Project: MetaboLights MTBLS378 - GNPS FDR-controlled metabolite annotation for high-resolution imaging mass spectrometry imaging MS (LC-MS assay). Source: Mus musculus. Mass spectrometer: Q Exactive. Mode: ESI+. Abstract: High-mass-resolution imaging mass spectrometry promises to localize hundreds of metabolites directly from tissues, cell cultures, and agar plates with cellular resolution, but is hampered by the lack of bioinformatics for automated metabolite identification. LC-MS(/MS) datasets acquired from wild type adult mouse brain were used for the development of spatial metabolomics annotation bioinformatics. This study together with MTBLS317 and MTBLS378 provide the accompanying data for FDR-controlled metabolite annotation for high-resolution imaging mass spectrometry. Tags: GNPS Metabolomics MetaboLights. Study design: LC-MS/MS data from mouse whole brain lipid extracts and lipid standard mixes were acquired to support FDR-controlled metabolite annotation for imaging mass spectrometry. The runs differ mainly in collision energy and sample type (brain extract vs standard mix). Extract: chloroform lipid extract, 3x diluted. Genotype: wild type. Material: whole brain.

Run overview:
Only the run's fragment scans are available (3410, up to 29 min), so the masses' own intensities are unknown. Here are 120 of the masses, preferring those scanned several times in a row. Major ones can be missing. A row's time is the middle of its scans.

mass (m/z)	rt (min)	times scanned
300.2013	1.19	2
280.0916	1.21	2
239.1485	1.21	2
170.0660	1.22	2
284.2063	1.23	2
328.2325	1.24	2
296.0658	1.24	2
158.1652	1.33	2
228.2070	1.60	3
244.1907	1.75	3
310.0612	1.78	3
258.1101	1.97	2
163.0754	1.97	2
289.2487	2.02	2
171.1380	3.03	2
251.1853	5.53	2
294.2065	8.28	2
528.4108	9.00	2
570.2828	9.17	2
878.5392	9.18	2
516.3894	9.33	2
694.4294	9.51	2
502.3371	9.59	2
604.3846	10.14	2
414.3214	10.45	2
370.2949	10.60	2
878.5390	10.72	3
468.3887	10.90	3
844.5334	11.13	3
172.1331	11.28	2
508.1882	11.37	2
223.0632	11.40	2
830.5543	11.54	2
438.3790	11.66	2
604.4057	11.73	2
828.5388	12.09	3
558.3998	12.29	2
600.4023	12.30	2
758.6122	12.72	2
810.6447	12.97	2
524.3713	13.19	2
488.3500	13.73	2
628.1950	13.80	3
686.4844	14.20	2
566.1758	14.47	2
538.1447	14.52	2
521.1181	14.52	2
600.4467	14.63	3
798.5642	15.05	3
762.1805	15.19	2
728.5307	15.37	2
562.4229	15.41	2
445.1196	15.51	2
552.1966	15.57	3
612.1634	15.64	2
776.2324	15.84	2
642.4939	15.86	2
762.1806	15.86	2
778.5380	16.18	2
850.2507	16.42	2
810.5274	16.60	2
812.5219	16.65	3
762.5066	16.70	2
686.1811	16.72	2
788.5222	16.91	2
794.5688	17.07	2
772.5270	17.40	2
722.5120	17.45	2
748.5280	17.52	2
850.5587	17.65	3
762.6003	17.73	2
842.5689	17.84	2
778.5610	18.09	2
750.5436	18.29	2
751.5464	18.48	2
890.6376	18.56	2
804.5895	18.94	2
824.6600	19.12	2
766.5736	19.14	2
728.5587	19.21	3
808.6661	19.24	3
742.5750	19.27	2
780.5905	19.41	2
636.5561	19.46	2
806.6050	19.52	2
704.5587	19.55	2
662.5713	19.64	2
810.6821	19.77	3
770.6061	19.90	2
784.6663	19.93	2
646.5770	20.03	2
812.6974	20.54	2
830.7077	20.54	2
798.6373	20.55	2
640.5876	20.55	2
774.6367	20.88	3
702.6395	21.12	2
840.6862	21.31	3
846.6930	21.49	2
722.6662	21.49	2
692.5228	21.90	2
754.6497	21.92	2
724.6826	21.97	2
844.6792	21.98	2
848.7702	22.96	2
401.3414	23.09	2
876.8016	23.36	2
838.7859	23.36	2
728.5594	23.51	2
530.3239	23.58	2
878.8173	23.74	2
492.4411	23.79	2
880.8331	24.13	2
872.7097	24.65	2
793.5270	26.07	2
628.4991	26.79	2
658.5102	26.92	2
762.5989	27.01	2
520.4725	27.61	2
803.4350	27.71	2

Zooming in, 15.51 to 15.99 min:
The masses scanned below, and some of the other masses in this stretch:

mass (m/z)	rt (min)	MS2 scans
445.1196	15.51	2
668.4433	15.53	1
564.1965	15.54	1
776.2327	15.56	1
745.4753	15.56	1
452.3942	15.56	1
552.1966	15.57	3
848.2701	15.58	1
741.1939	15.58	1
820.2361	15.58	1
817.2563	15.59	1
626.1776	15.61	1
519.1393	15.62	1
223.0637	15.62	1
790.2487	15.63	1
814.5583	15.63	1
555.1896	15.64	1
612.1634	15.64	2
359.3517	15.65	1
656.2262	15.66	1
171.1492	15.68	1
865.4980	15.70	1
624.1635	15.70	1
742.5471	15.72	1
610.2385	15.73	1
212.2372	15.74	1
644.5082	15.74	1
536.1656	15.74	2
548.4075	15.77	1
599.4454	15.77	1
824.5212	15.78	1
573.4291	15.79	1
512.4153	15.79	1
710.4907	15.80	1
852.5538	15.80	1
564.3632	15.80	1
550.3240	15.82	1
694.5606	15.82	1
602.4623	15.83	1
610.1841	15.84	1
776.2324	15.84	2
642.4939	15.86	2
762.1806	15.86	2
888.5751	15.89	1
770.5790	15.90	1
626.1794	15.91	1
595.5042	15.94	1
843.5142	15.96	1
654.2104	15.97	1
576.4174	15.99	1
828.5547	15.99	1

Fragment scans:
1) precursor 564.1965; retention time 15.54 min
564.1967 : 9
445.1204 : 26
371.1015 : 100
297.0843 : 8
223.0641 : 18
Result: Reads as siloxane background ion. A better scan would help confirm this. Confidence 0.93.

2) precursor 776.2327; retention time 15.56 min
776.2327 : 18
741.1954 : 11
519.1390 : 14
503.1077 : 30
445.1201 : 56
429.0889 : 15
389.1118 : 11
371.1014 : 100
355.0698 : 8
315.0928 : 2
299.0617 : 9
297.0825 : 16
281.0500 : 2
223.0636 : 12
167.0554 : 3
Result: Reads as siloxane background ion. A better scan would help confirm this. Confidence 0.93.

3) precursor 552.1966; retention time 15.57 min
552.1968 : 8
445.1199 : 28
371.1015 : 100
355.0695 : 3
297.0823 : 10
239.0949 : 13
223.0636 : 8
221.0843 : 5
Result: Reads as siloxane background ion. A better scan would help confirm this. Confidence 0.93.

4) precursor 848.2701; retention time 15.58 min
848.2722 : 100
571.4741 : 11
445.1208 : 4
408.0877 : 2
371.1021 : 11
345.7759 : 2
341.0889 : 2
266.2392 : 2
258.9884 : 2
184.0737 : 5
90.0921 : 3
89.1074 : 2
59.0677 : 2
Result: Small ions: 90.0921 C4H12NO+, 89.1074 C4H13N2+.

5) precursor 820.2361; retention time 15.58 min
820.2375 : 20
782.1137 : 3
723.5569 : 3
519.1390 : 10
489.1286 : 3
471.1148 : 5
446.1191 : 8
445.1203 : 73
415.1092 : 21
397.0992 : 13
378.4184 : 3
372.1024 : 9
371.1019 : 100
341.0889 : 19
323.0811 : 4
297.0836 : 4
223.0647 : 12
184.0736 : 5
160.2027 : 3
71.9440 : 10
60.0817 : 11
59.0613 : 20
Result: Small ions: 60.0817 C3H10N+, 59.0613 C2H7N2+.

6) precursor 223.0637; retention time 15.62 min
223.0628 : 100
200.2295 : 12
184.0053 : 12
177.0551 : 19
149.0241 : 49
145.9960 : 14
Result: Likely calcium adduct ion: CaC10H15O3+. A better scan would help confirm this. Confidence 0.78.

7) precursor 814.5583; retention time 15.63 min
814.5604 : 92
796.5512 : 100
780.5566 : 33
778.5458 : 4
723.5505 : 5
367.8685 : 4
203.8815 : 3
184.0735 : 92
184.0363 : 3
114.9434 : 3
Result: Tentative composition C44H81NO10P+. Confidence 0.83.
Peaks: m/z 814.5604 C44H81NO10P+ precursor | m/z 796.5512 C44H79NO9P+ (loss of H2O) | m/z 184.0735 C5H15NO4P+

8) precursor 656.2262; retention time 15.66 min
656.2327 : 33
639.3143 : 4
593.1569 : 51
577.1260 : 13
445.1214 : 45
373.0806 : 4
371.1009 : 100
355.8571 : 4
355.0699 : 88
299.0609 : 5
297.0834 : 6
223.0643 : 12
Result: Reads as siloxane background ion. Confidence 0.95.

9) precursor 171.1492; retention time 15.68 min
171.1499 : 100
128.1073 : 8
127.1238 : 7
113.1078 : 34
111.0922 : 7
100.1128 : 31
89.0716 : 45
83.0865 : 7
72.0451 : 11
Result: Likely formula C9H18N2O ([M+H]+, ion C9H19N2O+). Confidence 0.97.
Chance of each structure for C9H18N2O [M+H]+: 3-Cyclohexyl-1,1-dimethylurea, CN(C)C(=O)NC1CCCCC1 (0.32) | 2-amino-N-cyclohexylpropanamide, CC(N)C(=O)NC1CCCCC1 (0.07) | not listed (0.61)
Peaks: m/z 171.1499 C9H19N2O+ precursor | m/z 128.1073 C7H14NO+ (loss of C2H5N) | m/z 127.1238 C7H15N2+ (loss of C2H4O) | m/z 113.1078 C6H13N2+ (loss of C3H6O) | m/z 111.0922 C6H11N2+ (loss of C3H8O) | m/z 100.1128 C6H14N+ (loss of C3H5NO) | m/z 89.0716 C3H9N2O+ (loss of C6H10) | m/z 83.0865 C6H11+ (loss of C3H8N2O) | m/z 72.0451 C3H6NO+ (loss of C6H13N)

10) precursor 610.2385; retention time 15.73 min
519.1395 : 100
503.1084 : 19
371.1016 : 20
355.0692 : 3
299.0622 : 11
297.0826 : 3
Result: Reads as siloxane background ion. A better scan would help confirm this. Confidence 0.93.

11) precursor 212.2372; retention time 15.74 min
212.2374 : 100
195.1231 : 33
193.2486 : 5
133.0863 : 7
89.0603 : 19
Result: Ion formula C14H30N+; adduct and structure open. A better scan would help confirm this.

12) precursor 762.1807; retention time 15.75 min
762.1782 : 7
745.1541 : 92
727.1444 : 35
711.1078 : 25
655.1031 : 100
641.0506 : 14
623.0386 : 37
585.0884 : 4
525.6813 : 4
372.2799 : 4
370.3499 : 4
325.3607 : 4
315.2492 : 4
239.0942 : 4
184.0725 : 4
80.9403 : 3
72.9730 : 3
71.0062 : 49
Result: Neutral losses: NH3 to 745.1541, H2O + NH3 to 727.1444.

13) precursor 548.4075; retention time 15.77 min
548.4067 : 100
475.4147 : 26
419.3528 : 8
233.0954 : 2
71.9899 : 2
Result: Tentative composition C31H59KNO4+. Another ion of the same compound would help confirm this. Confidence 0.57.
Peaks: m/z 548.4067 C31H59KNO4+ precursor | m/z 475.4147 C31H55O3+ | m/z 419.3528 C27H47O3+

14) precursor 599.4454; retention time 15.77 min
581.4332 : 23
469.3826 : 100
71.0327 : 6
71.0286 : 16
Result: Tentative composition C33H63N2O5S+. A better scan would help confirm this. Confidence 0.72.
Peaks: m/z 581.4332 C33H61N2O4S+ (loss of H2O)

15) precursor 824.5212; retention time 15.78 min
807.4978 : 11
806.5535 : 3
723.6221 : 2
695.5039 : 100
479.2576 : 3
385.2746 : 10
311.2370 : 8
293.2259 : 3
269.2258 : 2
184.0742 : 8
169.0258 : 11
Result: A weak lead: PC 38:8, C46H76NO8P, [M+Na]+. Another ion of the same compound would help confirm this. Confidence 0.69.
Peaks: m/z 807.4978 C46H73NaO8P+ (loss of NH3)

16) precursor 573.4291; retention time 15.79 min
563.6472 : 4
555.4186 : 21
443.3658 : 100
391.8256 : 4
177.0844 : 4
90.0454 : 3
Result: Likely formula C31H60N2O5S ([M+H]+, ion C31H61N2O5S+). A better scan would help confirm this. Confidence 0.89.
Chance of each structure for C31H60N2O5S [M+H]+: CCCCCCCCCCCCCCCCCCCC(=O)SCCNC(=O)CCNC(=O)C(O)C(C)(C)CO (in silico) (0.17) | not listed (0.83)
Peaks: m/z 555.4186 C31H59N2O4S+ (loss of H2O)

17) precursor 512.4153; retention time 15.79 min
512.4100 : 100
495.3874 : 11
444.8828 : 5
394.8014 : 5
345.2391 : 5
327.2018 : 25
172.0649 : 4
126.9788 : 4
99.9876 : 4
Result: Neutral losses: NH3 to 495.3874.

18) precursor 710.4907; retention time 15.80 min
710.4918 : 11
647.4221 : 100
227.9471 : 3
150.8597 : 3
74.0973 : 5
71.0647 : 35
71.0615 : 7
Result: Small ions: 74.0973 C4H12N+, 71.0615 C3H7N2+.

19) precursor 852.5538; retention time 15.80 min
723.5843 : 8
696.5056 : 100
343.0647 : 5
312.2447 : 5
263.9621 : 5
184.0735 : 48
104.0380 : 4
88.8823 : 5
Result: A weak lead: PC 42:10;O, C50H80NO9P, [M+H-H2O]+. Confidence 0.63.
Peaks: m/z 184.0735 C5H15NO4P+

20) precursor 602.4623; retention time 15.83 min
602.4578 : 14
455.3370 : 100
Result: Tentative composition C33H64NO8+. Confidence 0.52.
Chance of each structure for C33H60O8 [M+NH4]+: CCCCCCC(=O)OCC(COC(=O)CCCCCC)(COC(=O)CCCCCC)COC(=O)CCCCCC (0.13) | not listed (0.87)
Peaks: m/z 602.4578 C33H64NO8+ precursor | m/z 455.3370 C26H47O6+

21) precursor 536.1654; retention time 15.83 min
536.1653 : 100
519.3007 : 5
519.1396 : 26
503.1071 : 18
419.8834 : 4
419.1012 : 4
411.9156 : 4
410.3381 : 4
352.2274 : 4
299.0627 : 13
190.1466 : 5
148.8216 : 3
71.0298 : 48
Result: Reads as siloxane background ion. A better scan would help confirm this. Confidence 0.93.

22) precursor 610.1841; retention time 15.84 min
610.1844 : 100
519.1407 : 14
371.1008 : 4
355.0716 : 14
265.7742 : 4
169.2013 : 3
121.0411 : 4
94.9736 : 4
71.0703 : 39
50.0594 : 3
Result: Reads as siloxane background ion. A better scan would help confirm this. Confidence 0.93.

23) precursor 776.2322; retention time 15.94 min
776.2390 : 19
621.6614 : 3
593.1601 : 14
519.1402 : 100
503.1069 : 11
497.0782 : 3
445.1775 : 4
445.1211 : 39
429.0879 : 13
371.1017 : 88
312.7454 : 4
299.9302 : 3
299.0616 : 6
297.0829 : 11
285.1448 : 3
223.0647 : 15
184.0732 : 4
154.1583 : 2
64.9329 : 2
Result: Reads as siloxane background ion. A better scan would help confirm this. Confidence 0.93.

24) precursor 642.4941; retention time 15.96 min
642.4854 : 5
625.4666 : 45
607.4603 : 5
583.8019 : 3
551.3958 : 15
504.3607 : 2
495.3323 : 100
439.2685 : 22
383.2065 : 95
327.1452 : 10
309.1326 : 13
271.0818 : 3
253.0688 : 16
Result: Ion formula C36H68NO8+; adduct and structure open. A better scan would help confirm this. Much of the strong signal is not assigned to this ion.

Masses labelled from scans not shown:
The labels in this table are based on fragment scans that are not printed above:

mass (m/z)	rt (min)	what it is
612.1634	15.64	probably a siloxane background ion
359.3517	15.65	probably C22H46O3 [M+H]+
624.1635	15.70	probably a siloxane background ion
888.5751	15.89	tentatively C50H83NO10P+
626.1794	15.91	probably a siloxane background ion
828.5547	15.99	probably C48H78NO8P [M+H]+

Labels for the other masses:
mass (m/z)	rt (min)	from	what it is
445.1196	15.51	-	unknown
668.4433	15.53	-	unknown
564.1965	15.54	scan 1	probably a siloxane background ion
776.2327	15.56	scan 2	probably a siloxane background ion
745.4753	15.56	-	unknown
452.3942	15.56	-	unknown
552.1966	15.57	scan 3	probably a siloxane background ion
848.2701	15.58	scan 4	unknown
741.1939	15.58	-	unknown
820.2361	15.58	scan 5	unknown
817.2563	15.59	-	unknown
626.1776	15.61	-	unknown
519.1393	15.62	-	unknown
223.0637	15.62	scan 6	probably a calcium adduct ion
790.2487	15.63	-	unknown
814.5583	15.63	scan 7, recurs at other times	tentatively C44H81NO10P+ (perhaps background, or a peak's tail)
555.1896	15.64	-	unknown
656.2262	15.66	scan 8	probably a siloxane background ion
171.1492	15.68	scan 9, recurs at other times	probably C9H18N2O [M+H]+ (perhaps background, or a peak's tail)
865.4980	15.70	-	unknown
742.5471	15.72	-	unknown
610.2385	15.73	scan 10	probably a siloxane background ion
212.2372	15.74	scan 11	probably C14H30N+
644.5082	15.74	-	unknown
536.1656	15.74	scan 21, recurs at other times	probably a siloxane background ion (perhaps background, or a peak's tail)
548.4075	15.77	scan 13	tentatively C31H59KNO4+
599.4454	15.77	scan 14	tentatively C33H63N2O5S+
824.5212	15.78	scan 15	tentatively PC 38:8, C46H76NO8P [M+Na]+
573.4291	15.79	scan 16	probably C31H60N2O5S [M+H]+
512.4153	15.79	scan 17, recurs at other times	unknown (perhaps background, or a peak's tail)
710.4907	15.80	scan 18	unknown
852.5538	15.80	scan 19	tentatively PC 42:10;O, C50H80NO9P [M+H-H2O]+
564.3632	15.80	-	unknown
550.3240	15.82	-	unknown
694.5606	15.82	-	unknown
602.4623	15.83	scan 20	tentatively C33H64NO8+
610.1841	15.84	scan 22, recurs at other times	probably a siloxane background ion (perhaps background, or a peak's tail)
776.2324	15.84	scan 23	probably a siloxane background ion
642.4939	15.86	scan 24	probably C36H68NO8+ (the spectrum may be mixed)
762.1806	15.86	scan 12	unknown
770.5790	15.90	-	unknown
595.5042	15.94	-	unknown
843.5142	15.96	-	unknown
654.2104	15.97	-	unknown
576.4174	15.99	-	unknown